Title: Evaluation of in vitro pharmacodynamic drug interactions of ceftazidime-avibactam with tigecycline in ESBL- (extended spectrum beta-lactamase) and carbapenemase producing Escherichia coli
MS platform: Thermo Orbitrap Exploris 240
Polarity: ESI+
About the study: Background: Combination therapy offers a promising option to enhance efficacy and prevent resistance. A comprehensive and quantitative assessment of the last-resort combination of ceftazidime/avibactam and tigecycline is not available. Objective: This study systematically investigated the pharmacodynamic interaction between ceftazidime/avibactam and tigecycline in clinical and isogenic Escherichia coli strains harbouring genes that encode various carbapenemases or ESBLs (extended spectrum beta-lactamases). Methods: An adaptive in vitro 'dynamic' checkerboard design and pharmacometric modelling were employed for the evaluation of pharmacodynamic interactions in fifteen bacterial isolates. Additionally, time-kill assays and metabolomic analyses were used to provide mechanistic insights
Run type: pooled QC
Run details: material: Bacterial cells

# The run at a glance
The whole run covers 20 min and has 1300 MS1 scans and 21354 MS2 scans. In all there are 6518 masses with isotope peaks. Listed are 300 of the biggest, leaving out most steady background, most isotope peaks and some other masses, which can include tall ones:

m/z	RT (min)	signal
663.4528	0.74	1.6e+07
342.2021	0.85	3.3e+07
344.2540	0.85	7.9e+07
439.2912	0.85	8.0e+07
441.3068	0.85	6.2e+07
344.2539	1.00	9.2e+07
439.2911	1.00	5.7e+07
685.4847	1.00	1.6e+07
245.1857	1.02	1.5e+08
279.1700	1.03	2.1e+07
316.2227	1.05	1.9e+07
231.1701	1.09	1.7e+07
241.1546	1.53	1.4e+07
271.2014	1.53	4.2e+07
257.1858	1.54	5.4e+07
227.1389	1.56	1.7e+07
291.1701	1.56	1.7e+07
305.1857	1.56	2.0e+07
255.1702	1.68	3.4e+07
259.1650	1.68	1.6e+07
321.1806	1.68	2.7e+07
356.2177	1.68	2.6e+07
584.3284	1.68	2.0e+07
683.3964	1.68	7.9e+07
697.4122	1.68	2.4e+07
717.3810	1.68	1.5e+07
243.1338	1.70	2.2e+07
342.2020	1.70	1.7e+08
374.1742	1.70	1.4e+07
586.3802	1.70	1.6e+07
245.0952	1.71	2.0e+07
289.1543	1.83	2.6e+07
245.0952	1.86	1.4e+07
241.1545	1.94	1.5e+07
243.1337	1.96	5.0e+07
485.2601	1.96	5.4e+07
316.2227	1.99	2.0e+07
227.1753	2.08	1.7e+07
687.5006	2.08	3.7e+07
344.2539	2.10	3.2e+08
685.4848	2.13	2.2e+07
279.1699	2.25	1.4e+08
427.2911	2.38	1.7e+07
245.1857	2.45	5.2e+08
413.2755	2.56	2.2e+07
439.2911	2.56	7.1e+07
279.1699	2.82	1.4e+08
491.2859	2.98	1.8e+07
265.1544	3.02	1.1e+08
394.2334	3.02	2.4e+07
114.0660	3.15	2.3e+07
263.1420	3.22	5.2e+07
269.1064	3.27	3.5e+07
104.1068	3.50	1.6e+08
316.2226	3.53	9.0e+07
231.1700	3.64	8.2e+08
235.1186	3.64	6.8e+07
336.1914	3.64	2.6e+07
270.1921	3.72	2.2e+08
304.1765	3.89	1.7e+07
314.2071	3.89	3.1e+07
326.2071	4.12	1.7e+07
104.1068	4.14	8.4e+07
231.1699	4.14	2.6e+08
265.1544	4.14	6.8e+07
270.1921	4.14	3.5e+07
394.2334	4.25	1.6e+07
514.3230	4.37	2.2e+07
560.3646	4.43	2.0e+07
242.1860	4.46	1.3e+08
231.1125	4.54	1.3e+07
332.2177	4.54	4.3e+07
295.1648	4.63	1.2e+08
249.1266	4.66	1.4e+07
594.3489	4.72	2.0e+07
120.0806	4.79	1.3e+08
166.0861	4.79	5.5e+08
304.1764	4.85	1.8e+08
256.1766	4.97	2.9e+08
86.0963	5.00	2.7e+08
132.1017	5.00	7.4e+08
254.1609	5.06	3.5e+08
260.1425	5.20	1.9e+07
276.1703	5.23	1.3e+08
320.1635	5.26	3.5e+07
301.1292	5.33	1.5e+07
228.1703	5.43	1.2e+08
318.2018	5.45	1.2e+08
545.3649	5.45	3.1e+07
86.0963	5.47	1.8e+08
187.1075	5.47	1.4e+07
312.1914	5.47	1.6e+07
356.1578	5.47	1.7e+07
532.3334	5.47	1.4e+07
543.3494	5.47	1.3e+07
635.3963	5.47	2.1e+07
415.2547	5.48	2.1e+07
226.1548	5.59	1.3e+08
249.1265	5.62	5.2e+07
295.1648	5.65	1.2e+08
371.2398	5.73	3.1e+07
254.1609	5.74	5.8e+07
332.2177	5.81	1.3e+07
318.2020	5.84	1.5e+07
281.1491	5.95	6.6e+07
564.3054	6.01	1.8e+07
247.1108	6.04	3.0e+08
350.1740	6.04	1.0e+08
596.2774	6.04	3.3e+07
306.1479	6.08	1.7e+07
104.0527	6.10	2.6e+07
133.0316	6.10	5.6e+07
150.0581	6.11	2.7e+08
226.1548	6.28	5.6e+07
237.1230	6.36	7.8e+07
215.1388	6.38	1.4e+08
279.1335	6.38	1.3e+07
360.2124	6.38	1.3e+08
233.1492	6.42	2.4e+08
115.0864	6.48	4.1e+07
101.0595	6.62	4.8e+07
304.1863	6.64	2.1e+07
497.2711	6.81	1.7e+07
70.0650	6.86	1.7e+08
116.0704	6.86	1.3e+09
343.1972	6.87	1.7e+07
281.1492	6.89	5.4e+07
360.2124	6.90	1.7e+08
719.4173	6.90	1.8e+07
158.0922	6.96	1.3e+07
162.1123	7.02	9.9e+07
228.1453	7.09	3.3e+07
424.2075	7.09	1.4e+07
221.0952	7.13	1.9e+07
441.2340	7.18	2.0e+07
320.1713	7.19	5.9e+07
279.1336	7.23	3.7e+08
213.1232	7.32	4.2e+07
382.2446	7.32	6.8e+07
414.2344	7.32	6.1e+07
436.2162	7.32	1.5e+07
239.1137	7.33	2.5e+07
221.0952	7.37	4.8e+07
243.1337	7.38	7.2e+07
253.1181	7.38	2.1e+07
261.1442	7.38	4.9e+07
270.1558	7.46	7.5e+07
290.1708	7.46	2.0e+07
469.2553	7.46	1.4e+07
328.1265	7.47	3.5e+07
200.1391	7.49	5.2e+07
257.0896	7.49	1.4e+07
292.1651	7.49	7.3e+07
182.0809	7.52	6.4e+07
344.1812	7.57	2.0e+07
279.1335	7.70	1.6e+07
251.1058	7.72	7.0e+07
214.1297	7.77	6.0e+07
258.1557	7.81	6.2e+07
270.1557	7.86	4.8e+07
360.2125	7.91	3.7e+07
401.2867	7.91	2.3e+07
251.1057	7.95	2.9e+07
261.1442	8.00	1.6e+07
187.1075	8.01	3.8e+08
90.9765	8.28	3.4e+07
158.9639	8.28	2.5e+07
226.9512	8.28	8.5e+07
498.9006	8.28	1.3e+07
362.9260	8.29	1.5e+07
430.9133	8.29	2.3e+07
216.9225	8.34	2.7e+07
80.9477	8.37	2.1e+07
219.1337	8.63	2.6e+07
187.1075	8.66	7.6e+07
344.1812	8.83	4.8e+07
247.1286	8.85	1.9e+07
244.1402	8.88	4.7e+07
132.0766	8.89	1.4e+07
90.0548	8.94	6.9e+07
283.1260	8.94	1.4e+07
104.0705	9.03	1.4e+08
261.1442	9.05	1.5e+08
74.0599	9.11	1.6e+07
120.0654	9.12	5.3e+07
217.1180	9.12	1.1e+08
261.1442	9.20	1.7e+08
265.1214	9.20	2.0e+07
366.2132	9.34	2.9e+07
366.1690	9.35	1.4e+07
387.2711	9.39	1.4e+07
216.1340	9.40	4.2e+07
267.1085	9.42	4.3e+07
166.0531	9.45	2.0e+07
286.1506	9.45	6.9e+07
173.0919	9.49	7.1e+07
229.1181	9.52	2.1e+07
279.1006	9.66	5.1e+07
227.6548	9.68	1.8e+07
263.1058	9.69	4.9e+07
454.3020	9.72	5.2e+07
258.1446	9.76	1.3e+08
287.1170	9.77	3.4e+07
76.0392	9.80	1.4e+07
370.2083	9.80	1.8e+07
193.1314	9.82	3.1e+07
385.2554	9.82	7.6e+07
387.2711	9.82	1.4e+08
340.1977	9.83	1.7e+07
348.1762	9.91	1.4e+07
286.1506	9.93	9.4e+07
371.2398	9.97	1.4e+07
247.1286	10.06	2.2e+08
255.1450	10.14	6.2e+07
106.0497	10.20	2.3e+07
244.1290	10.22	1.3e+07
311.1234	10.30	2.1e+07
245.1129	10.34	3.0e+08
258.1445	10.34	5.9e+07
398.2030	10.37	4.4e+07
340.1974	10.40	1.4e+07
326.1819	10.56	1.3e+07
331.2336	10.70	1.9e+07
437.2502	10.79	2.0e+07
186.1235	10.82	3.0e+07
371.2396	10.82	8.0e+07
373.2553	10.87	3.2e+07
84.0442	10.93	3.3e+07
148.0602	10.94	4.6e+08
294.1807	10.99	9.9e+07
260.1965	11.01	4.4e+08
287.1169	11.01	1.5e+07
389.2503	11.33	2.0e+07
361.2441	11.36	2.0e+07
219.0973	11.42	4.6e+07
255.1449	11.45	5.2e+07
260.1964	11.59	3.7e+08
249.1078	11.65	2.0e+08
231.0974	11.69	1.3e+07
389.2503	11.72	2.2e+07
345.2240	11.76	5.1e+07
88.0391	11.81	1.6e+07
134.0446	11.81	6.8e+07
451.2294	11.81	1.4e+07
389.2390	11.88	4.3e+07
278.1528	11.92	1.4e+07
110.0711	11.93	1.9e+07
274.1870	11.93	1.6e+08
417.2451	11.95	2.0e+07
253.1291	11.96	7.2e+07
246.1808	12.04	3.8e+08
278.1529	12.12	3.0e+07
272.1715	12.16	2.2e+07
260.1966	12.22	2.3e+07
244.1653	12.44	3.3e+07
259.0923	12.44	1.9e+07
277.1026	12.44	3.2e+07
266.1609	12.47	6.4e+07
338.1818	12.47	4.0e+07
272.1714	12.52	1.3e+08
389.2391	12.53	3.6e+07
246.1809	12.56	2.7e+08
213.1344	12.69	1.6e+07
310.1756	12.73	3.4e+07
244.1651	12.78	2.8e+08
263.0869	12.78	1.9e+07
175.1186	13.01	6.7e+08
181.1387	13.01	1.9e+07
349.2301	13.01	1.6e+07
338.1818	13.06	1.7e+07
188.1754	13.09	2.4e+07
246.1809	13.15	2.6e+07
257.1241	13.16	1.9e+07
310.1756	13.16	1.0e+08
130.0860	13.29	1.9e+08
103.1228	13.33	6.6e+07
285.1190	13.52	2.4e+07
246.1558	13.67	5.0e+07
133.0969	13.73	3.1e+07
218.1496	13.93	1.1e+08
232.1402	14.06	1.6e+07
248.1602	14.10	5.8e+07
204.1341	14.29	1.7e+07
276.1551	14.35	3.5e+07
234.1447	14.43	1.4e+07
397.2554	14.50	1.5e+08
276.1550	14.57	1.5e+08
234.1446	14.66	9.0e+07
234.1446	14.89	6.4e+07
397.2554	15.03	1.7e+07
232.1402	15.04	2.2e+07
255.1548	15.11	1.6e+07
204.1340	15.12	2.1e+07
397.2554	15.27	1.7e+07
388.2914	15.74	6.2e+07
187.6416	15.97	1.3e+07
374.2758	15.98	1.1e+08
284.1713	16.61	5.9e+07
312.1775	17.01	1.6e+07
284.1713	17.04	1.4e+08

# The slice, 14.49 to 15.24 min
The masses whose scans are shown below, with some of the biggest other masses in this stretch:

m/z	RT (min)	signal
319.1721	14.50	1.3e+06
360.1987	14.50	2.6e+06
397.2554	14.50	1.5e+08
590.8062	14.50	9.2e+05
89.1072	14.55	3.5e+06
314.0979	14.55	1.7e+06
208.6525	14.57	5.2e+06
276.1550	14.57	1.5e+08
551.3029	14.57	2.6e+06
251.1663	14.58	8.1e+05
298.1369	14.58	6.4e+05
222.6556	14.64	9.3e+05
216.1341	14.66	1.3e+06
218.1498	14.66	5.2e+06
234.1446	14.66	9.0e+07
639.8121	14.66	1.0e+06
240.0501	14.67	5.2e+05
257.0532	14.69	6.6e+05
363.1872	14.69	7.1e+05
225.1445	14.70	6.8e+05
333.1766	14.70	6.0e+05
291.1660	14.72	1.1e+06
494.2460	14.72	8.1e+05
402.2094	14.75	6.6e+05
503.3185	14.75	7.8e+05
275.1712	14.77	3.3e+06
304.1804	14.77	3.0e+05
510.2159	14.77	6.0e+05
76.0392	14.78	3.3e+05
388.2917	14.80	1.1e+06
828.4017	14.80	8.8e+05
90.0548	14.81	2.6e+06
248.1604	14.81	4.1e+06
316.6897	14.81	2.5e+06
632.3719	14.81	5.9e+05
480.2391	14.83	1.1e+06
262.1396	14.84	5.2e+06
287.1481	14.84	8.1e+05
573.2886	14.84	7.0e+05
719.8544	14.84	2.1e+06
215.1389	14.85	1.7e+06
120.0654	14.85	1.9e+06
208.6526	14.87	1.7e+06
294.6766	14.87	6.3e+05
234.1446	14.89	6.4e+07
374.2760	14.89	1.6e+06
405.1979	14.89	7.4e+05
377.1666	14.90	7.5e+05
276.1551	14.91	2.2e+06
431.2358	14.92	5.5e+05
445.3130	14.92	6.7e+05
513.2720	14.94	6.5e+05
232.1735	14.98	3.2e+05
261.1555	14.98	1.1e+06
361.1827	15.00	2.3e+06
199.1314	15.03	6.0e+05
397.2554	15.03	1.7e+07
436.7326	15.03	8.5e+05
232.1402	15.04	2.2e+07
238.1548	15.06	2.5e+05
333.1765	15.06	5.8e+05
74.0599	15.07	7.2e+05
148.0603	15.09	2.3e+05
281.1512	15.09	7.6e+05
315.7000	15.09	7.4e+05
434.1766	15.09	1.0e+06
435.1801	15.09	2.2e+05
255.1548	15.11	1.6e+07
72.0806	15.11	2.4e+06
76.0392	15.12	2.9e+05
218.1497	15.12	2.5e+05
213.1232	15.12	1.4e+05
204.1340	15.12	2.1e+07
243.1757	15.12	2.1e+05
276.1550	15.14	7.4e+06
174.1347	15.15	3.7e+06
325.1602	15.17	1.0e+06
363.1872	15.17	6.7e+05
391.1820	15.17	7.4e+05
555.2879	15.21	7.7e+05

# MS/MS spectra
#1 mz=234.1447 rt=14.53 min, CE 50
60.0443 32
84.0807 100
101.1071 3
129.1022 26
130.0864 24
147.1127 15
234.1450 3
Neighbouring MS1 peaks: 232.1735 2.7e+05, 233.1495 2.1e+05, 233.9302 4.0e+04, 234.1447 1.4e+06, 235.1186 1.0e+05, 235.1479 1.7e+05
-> Likely Seryl-lysine, NCCCCC(NC(=O)C(N)CO)C(=O)O or a close isomer (C9H19N3O4, [M+H]+). Confidence 0.78. Class: Carboxylic acids and derivatives.
Peaks:
234.1450: precursor
147.1127: C6H15N2O2+ loss of C3H5NO2
130.0864: C6H12NO2+
129.1022: C6H13N2O+
84.0807: C5H10N+
60.0443: C2H6NO+

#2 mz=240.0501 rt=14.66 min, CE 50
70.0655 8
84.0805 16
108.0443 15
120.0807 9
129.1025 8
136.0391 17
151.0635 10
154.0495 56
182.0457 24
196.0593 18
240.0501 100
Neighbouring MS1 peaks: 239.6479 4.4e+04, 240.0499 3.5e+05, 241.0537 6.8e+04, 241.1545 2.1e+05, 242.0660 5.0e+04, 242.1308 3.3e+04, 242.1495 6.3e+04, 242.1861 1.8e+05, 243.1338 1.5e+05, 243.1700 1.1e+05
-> Likely formula C10H9NO6 ([M+H]+, ion C10H10NO6+). Confidence 0.76.
Peaks:
240.0501: precursor
196.0593: C9H10NO4+ loss of CO2
154.0495: C7H8NO3+ loss of C3H2O3
151.0635: C8H9NO2+•
136.0391: C7H6NO2+
108.0443: C6H6NO+

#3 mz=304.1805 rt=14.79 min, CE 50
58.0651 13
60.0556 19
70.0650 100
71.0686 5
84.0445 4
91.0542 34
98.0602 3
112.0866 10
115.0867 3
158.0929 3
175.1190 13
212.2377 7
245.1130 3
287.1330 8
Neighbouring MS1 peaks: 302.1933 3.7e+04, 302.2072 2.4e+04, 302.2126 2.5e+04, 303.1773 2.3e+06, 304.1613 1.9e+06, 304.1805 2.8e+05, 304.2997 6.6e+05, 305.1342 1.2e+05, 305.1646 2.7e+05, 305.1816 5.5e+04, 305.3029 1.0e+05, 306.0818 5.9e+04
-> Ion formula C11H23N6O4+; adduct and structure open. Confidence 0.97. Class: Polypeptides. What was isolated is the M+1 isotope of that ion. The spectrum may be mixed.

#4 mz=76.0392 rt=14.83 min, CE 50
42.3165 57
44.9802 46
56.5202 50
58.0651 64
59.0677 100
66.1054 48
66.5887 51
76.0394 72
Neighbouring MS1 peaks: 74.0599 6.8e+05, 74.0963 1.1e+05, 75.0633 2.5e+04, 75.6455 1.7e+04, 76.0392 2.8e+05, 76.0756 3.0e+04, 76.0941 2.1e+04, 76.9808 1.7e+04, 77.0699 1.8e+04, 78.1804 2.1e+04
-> Best ion formula, uncertain: C2H6NO2+. Much of the strong signal is not assigned to this ion.

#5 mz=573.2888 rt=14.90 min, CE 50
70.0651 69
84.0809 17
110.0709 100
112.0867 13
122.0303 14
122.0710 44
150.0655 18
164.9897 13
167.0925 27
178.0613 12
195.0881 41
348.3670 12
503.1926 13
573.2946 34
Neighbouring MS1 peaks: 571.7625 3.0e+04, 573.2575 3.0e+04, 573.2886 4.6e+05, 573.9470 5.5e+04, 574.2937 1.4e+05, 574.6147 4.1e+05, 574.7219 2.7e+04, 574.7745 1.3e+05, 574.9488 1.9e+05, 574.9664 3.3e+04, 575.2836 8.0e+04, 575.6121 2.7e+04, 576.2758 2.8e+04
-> Likely formula C25H36N10O6 ([M+H]+, ion C25H37N10O6+). Confidence 0.87. Class: Polypeptides.
Peaks:
573.2946: precursor
195.0881: C8H11N4O2+
178.0613: C8H8N3O2+
167.0925: C7H11N4O+
150.0655: C7H8N3O+
122.0710: C6H8N3+
112.0867: C5H10N3+
110.0709: C5H8N3+
84.0809: C5H10N+
70.0651: C4H8N+
Candidates for C25H36N10O6 [M+H]+, with the chance of each:
15% NCC(=O)NC(Cc1cnc[nH]1)C(=O)NC(CCCN=C(N)N)C(=O)NCC(=O)NC(Cc1ccccc1)C(=O)O
4% N=C(N)NCCCC(NC(=O)CNC(=O)C(Cc1cnc[nH]1)NC(=O)CN)C(=O)NC(Cc1ccccc1)C(=O)O (in silico)
81% something else

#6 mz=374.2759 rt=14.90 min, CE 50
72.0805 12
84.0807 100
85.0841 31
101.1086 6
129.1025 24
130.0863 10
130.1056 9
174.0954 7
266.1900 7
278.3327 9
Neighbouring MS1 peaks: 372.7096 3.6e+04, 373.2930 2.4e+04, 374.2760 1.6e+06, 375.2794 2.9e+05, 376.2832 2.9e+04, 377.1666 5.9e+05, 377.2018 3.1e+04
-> Best ion formula, uncertain: C17H36N5O4+. Confidence 0.68.
Peaks:
130.0863: C6H12NO2+
129.1025: C6H13N2O+
84.0807: C5H10N+
72.0805: C4H10N+

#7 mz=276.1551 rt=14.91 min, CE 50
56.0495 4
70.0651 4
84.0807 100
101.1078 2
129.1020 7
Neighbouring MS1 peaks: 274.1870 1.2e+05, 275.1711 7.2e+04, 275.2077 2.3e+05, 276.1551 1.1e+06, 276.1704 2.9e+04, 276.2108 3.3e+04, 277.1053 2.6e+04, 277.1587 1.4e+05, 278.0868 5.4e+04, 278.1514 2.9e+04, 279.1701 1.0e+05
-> Tentatively lysylglutamic acid, NCCCCC(N)C(=O)NC(CCC(=O)O)C(=O)O or a related isomer (C11H21N3O5, [M+H]+). Confidence 0.54. Class: Carboxylic acids and derivatives.
Peaks:
129.1020: C6H13N2O+
84.0807: C5H10N+
70.0651: C4H8N+

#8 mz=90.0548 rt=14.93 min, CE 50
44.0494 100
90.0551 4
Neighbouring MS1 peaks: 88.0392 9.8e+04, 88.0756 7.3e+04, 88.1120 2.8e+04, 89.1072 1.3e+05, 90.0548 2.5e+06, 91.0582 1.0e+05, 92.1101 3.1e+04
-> [M+H]+ of C3H7NO2; best candidate, uncertain: Alanine, CC(N)C(=O)O. Confidence 0.51. Class: Carboxylic acids and derivatives.
Peaks:
90.0551: precursor
44.0494: C2H6N+ loss of CH2O2
Candidates for C3H7NO2 [M+H]+, with the chance of each:
51% Alanine, CC(N)C(=O)O
13% Sarcosine, CNCC(=O)O
36% something else

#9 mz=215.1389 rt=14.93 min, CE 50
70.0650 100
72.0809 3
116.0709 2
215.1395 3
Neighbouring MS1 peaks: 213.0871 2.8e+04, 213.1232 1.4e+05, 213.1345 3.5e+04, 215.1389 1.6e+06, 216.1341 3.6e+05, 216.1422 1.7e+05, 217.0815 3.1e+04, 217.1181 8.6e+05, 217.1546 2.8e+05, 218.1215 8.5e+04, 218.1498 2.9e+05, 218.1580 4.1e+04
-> Likely H-Pro-Val-OH, CC(C)C(NC(=O)C1CCCN1)C(=O)O or a close isomer (C10H18N2O3, [M+H]+). Confidence 0.78. Class: Carboxylic acids and derivatives.
Peaks:
215.1395: precursor
70.0650: C4H8N+

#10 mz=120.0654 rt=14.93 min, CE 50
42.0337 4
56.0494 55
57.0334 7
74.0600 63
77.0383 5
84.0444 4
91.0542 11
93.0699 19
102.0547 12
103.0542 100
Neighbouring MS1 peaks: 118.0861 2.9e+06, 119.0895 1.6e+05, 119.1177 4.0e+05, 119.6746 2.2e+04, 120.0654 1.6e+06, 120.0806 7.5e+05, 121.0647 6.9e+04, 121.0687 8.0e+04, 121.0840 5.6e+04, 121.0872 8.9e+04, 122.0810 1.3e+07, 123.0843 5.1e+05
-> Ion formula C4H10NO3+; adduct and structure open.

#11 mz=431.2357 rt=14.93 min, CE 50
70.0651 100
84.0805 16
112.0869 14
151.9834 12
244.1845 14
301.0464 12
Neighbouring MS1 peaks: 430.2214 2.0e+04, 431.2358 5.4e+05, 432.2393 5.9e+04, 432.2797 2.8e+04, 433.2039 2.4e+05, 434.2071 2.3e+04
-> Likely formula C16H30N8O6 ([M+H]+, ion C16H31N8O6+). Confidence 0.92. Class: Polypeptides. A better scan would help confirm this.
Peaks:
112.0869: C5H10N3+
84.0805: C5H10N+
70.0651: C4H8N+

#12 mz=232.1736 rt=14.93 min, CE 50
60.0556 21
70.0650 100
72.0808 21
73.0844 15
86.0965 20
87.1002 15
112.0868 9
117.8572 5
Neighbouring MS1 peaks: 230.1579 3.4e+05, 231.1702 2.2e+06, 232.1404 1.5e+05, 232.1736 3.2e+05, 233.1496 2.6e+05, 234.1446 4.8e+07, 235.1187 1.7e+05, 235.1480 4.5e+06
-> Likely formula C11H22N2O3 ([M+H]+, ion C11H23N2O3+). Confidence 0.80. Class: Carboxylic acids and derivatives. What was isolated is the M+1 isotope of that ion.

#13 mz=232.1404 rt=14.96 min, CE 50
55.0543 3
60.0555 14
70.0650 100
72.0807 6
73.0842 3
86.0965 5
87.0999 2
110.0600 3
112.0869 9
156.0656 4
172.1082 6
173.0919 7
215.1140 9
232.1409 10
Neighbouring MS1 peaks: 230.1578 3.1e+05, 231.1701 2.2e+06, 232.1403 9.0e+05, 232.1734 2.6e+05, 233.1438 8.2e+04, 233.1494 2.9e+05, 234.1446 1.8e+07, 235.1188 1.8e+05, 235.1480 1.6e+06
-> Tentatively Arginylglycine, N=C(N)NCCCC(N)C(=O)NCC(=O)O or a related isomer (C8H17N5O3, [M+H]+). Confidence 0.64. Class: Carboxylic acids and derivatives.
Peaks:
232.1409: precursor
215.1140: C8H15N4O3+ loss of NH3
173.0919: C7H13N2O3+ loss of CH5N3
172.1082: C7H14N3O2+ loss of CH4N2O
112.0869: C5H10N3+
86.0965: C5H12N+
72.0807: C4H10N+
70.0650: C4H8N+

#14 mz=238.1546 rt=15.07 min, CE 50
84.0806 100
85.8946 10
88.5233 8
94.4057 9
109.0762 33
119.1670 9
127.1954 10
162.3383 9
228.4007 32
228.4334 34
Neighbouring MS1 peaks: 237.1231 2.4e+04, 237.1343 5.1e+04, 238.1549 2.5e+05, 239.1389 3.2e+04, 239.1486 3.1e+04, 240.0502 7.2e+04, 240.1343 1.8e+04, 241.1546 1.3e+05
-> Likely formula C12H19N3O2 ([M+H]+, ion C12H20N3O2+). Confidence 0.82.
Peaks:
109.0762: C6H9N2+
84.0806: C5H10N+

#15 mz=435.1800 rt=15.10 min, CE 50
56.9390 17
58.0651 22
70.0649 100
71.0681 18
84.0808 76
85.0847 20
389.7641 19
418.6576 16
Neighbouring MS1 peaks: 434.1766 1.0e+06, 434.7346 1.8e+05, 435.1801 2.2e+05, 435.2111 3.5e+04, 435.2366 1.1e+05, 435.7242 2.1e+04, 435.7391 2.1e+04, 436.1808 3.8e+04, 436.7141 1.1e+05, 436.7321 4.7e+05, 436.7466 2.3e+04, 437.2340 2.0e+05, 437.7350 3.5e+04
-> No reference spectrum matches. Formula: undetermined. Fragments with one fitting formula: 84.0808 C5H10N+, 70.0649 C4H8N+, 58.0651 C3H8N+. Often a marker: 84.0808 (lysine or pipecolate immonium), 70.0649 (proline immonium); isomers are possible. The spectrum may be mixed.

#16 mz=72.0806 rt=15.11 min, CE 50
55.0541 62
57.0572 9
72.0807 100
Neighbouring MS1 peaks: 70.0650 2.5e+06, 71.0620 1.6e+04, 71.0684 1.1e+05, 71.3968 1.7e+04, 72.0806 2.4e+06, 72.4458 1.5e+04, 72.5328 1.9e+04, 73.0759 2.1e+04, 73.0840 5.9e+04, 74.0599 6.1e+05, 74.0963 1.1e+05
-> Ion formula C4H10N+; adduct and structure open. Possibly formed in the source. Confidence 1.00.
Peaks:
72.0807: precursor
55.0541: C4H7+ loss of NH3

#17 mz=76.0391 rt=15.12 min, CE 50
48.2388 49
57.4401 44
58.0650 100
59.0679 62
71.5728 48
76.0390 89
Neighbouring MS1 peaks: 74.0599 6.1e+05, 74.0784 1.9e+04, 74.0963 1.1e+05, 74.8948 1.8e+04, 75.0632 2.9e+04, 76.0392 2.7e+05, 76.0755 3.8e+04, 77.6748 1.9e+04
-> Best ion formula, uncertain: C2H6NO2+. Much of the strong signal is not assigned to this ion.

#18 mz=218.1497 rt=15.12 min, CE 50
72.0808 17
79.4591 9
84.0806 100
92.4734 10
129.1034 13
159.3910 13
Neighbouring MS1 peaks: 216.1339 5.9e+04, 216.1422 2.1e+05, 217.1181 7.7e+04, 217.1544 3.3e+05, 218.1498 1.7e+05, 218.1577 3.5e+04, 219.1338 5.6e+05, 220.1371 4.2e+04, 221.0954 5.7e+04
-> Ion formula C9H20N3O3+; adduct and structure open. Confidence 0.99. Class: Carboxylic acids and derivatives.
Peaks:
84.0806: C5H10N+
72.0808: C4H10N+

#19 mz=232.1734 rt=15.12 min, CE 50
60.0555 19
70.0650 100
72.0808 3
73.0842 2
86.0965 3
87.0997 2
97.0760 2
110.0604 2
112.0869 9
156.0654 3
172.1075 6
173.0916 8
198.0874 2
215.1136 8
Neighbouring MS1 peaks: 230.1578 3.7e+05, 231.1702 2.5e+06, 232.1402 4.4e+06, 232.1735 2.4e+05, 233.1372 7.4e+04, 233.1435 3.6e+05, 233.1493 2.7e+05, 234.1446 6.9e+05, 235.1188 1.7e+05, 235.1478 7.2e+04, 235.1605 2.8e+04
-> Likely formula C11H22N2O3 ([M+H]+, ion C11H23N2O3+). Confidence 0.80. Class: Carboxylic acids and derivatives. What was isolated is the M+1 isotope of that ion. The spectrum may be mixed.

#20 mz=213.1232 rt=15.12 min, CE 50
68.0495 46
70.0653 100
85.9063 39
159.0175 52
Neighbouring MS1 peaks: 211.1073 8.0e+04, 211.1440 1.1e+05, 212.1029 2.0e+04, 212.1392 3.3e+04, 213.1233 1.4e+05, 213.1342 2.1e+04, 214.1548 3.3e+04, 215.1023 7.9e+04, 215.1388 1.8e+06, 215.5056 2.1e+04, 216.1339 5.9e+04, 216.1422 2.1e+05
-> Likely formula C10H16N2O3 ([M+H]+, ion C10H17N2O3+). Confidence 0.75.
Peaks:
70.0653: C4H8N+
68.0495: C4H6N+

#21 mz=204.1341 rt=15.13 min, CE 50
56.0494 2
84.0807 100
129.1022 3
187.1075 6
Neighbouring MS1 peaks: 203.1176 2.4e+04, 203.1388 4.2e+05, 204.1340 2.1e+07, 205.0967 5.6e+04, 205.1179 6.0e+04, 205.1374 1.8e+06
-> Tentatively lysylglycine, NCCCCC(N)C(=O)NCC(=O)O or a related isomer (C8H17N3O3, [M+H]+). Confidence 0.67. Class: Carboxylic acids and derivatives.
Peaks:
187.1075: C8H15N2O3+ loss of NH3
84.0807: C5H10N+

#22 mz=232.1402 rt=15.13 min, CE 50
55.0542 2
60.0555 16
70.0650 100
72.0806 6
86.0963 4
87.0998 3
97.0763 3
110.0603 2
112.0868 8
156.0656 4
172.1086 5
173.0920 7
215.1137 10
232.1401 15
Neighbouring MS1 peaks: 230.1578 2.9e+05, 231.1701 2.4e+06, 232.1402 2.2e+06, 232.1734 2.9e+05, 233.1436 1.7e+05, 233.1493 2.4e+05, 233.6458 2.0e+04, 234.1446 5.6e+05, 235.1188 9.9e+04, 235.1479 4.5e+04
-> Tentatively Arginylglycine, N=C(N)NCCCC(N)C(=O)NCC(=O)O or a related isomer (C8H17N5O3, [M+H]+). Confidence 0.64. Class: Carboxylic acids and derivatives.
Peaks:
232.1401: precursor
215.1137: C8H15N4O3+ loss of NH3
173.0920: C7H13N2O3+ loss of CH5N3
172.1086: C7H14N3O2+ loss of CH4N2O
112.0868: C5H10N3+
86.0963: C5H12N+
72.0806: C4H10N+
70.0650: C4H8N+

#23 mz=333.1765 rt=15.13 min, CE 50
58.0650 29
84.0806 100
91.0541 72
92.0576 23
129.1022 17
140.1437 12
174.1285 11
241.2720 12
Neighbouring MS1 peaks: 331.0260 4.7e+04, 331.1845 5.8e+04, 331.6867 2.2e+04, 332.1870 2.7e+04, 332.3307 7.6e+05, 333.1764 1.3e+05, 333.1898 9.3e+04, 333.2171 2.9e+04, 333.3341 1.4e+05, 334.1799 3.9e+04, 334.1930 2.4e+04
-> Likely formula C13H24N4O6 ([M+H]+, ion C13H25N4O6+). Confidence 0.84. The spectrum may be mixed.
Peaks:
174.1285: C12H16N+
140.1437: C9H18N+
129.1022: C6H13N2O+
91.0541: C7H7+
84.0806: C5H10N+
58.0650: C3H8N+

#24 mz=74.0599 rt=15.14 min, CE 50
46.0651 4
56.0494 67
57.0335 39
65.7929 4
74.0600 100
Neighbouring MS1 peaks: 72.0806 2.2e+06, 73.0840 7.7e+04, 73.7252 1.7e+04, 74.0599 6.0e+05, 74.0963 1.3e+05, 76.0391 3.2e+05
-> Likely formula C3H7NO ([M+H]+, ion C3H8NO+). Confidence 0.89.
Peaks:
74.0600: precursor
57.0335: C3H5O+ loss of NH3
56.0494: C3H6N+ loss of H2O
46.0651: C2H8N+ loss of CO
Candidates for C3H7NO [M+H]+, with the chance of each:
39% Aminoacetone, CC(=O)CN
9% Propanamide, CCC(N)=O
3% 2-aminoprop-2-en-1-ol, C=C(N)CO
49% something else

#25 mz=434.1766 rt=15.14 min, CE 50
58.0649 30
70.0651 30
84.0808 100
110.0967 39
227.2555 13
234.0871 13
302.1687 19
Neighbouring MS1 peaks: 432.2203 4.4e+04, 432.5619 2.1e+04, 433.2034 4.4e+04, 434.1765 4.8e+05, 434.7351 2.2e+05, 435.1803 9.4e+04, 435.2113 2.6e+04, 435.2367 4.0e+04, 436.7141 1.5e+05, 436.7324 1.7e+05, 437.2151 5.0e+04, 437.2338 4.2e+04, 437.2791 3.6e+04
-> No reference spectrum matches. Formula: undetermined. Fragments with one fitting formula: 110.0967 C7H12N+, 84.0808 C5H10N+, 70.0651 C4H8N+, 58.0649 C3H8N+. Often a marker: 84.0808 (lysine or pipecolate immonium), 70.0651 (proline immonium); isomers are possible.

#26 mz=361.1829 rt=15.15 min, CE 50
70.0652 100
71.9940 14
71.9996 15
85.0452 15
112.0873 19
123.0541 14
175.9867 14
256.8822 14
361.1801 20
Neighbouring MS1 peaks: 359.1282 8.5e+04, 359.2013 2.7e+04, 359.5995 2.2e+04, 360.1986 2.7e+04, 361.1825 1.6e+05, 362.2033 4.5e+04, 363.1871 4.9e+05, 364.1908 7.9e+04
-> Likely formula C13H24N6O6 ([M+H]+, ion C13H25N6O6+). A better scan would help confirm this. Confidence 0.92.
Peaks:
361.1801: precursor
112.0873: C5H10N3+
70.0652: C4H8N+

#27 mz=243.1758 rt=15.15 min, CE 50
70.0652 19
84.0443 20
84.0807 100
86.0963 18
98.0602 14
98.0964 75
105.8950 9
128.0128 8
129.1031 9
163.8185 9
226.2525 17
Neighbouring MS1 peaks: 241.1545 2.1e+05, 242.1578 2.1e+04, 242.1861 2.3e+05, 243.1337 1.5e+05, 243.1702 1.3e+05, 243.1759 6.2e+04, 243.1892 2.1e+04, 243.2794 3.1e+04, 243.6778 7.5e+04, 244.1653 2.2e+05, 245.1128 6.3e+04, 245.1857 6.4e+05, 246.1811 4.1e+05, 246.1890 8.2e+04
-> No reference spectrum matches. Formula: undetermined. The spectrum may be mixed.

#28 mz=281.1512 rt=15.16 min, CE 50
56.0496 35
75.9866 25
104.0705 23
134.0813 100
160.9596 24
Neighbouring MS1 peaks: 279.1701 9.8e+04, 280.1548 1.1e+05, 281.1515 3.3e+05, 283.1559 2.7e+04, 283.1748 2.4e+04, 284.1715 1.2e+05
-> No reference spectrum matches. Formula: undetermined. Fragments with one fitting formula: 134.0813 C5H12NO3+, 104.0705 C4H10NO2+, 56.0496 C3H6N+.

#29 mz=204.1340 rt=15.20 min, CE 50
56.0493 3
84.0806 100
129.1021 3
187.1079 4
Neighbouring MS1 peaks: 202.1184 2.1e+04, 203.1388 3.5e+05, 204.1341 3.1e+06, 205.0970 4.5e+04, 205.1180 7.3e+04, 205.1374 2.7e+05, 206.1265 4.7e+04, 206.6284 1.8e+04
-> Tentatively lysylglycine, NCCCCC(N)C(=O)NCC(=O)O or a related isomer (C8H17N3O3, [M+H]+). Confidence 0.67. Class: Carboxylic acids and derivatives.
Peaks:
187.1079: C8H15N2O3+ loss of NH3
84.0806: C5H10N+

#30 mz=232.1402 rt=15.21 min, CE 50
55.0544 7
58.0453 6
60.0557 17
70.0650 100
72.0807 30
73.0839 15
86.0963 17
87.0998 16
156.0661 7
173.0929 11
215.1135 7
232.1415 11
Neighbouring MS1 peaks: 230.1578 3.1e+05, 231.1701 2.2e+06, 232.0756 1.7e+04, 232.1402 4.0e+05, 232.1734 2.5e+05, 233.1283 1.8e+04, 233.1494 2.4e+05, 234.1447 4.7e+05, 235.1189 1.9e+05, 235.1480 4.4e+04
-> Tentatively Arginylglycine, N=C(N)NCCCC(N)C(=O)NCC(=O)O or a related isomer (C8H17N5O3, [M+H]+). Confidence 0.61. Class: Carboxylic acids and derivatives.
Peaks:
232.1415: precursor
215.1135: C8H15N4O3+ loss of NH3
173.0929: C7H13N2O3+ loss of CH5N3
86.0963: C5H12N+
72.0807: C4H10N+
70.0650: C4H8N+
55.0544: C4H7+

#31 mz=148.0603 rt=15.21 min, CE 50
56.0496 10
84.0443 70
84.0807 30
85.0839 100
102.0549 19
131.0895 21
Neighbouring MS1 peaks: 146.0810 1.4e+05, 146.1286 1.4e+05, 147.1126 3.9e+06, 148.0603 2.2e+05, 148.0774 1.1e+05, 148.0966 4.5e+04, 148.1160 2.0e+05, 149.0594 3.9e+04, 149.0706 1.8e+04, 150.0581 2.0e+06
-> Ion formula C5H10NO4+; adduct and structure open. Possibly formed in the source. Much of the strong signal is not assigned to this ion. The spectrum may be mixed.

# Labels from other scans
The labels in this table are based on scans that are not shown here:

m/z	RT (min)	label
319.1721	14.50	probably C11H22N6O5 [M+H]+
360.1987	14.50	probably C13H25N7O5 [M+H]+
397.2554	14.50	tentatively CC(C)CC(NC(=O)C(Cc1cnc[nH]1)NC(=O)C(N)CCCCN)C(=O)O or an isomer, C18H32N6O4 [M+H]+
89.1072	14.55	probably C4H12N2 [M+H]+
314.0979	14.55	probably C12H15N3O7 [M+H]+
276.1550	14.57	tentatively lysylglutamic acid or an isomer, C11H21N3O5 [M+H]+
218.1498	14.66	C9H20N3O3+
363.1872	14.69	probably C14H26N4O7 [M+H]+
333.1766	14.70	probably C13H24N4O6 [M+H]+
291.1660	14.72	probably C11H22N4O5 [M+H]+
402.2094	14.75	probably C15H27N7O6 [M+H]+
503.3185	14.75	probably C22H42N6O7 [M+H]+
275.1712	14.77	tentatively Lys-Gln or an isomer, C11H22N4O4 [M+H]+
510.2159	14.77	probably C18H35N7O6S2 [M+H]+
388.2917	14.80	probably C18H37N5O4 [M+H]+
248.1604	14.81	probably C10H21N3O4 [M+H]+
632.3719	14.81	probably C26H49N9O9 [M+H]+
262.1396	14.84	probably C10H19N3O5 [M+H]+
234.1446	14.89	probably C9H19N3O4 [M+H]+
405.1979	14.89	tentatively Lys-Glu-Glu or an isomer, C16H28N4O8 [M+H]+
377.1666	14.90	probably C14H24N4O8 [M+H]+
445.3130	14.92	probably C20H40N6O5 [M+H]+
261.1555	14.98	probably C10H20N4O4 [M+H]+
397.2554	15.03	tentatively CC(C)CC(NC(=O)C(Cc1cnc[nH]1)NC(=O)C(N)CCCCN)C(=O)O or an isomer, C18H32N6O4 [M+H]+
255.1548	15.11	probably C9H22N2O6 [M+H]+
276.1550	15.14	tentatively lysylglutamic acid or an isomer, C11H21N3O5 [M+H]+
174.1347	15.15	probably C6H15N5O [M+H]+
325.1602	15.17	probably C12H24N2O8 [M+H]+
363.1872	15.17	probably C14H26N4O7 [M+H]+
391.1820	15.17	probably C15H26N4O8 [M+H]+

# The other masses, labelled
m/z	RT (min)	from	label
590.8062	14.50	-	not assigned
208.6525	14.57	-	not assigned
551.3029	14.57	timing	probably [2M+H]+ of the molecule that gives 276.1550 (tentatively lysylglutamic acid or an isomer)
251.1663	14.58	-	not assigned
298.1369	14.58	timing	probably [M+Na]+ of the molecule that gives 276.1550 (tentatively lysylglutamic acid or an isomer)
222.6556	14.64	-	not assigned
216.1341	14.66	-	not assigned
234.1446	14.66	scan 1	likely Seryl-lysine or an isomer, C9H19N3O4 [M+H]+
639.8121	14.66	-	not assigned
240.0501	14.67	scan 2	probably C10H9NO6 [M+H]+
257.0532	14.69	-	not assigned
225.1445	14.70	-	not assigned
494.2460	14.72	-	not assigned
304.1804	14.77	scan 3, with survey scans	probably an isotope peak of 303.1773
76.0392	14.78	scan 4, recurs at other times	tentatively C2H6NO2+ (the spectrum may be mixed) (perhaps background, or a peak's tail)
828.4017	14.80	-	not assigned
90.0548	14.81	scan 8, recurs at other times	tentatively Alanine, C3H7NO2 [M+H]+ (perhaps background, or a peak's tail)
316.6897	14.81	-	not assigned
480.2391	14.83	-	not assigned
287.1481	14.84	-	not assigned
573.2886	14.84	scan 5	probably C25H36N10O6 [M+H]+
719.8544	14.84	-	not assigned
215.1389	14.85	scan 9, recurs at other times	likely H-Pro-Val-OH or an isomer, C10H18N2O3 [M+H]+ (perhaps background, or a peak's tail)
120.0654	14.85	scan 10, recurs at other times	probably C4H10NO3+ (perhaps background, or a peak's tail)
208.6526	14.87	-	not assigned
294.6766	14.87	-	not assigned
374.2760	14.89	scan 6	tentatively C17H36N5O4+
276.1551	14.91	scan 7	tentatively lysylglutamic acid or an isomer, C11H21N3O5 [M+H]+
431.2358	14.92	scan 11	probably C16H30N8O6 [M+H]+
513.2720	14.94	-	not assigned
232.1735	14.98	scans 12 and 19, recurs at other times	perhaps an isotope peak of C11H23N2O3+ (perhaps background, or a peak's tail)
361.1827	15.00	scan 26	probably C13H24N6O6 [M+H]+
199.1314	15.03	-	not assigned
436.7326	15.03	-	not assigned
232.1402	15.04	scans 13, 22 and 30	tentatively Arginylglycine or an isomer, C8H17N5O3 [M+H]+
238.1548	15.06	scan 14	probably C12H19N3O2 [M+H]+
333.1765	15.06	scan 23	probably C13H24N4O6 [M+H]+ (the spectrum may be mixed)
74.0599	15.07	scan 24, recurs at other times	probably C3H7NO [M+H]+ (perhaps background, or a peak's tail)
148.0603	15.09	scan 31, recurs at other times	probably C5H10NO4+ (the spectrum may be mixed) (perhaps background, or a peak's tail)
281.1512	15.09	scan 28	not assigned
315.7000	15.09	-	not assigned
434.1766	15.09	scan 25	not assigned
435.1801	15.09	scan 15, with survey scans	probably an isotope peak of 434.1766
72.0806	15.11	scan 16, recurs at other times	C4H10N+ (perhaps background, or a peak's tail)
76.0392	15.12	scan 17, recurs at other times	tentatively C2H6NO2+ (the spectrum may be mixed) (perhaps background, or a peak's tail)
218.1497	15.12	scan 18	C9H20N3O3+
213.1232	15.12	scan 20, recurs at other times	probably C10H16N2O3 [M+H]+ (perhaps background, or a peak's tail)
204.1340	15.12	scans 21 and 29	tentatively lysylglycine or an isomer, C8H17N3O3 [M+H]+
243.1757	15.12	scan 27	not assigned
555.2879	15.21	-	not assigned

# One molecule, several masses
- At 14.57 min, 3 masses probably come from one molecule, tentatively lysylglutamic acid or an isomer (C11H21N3O5): 276.1550 [M+H]+, 298.1369 [M+Na]+ and 551.3029 [2M+H]+.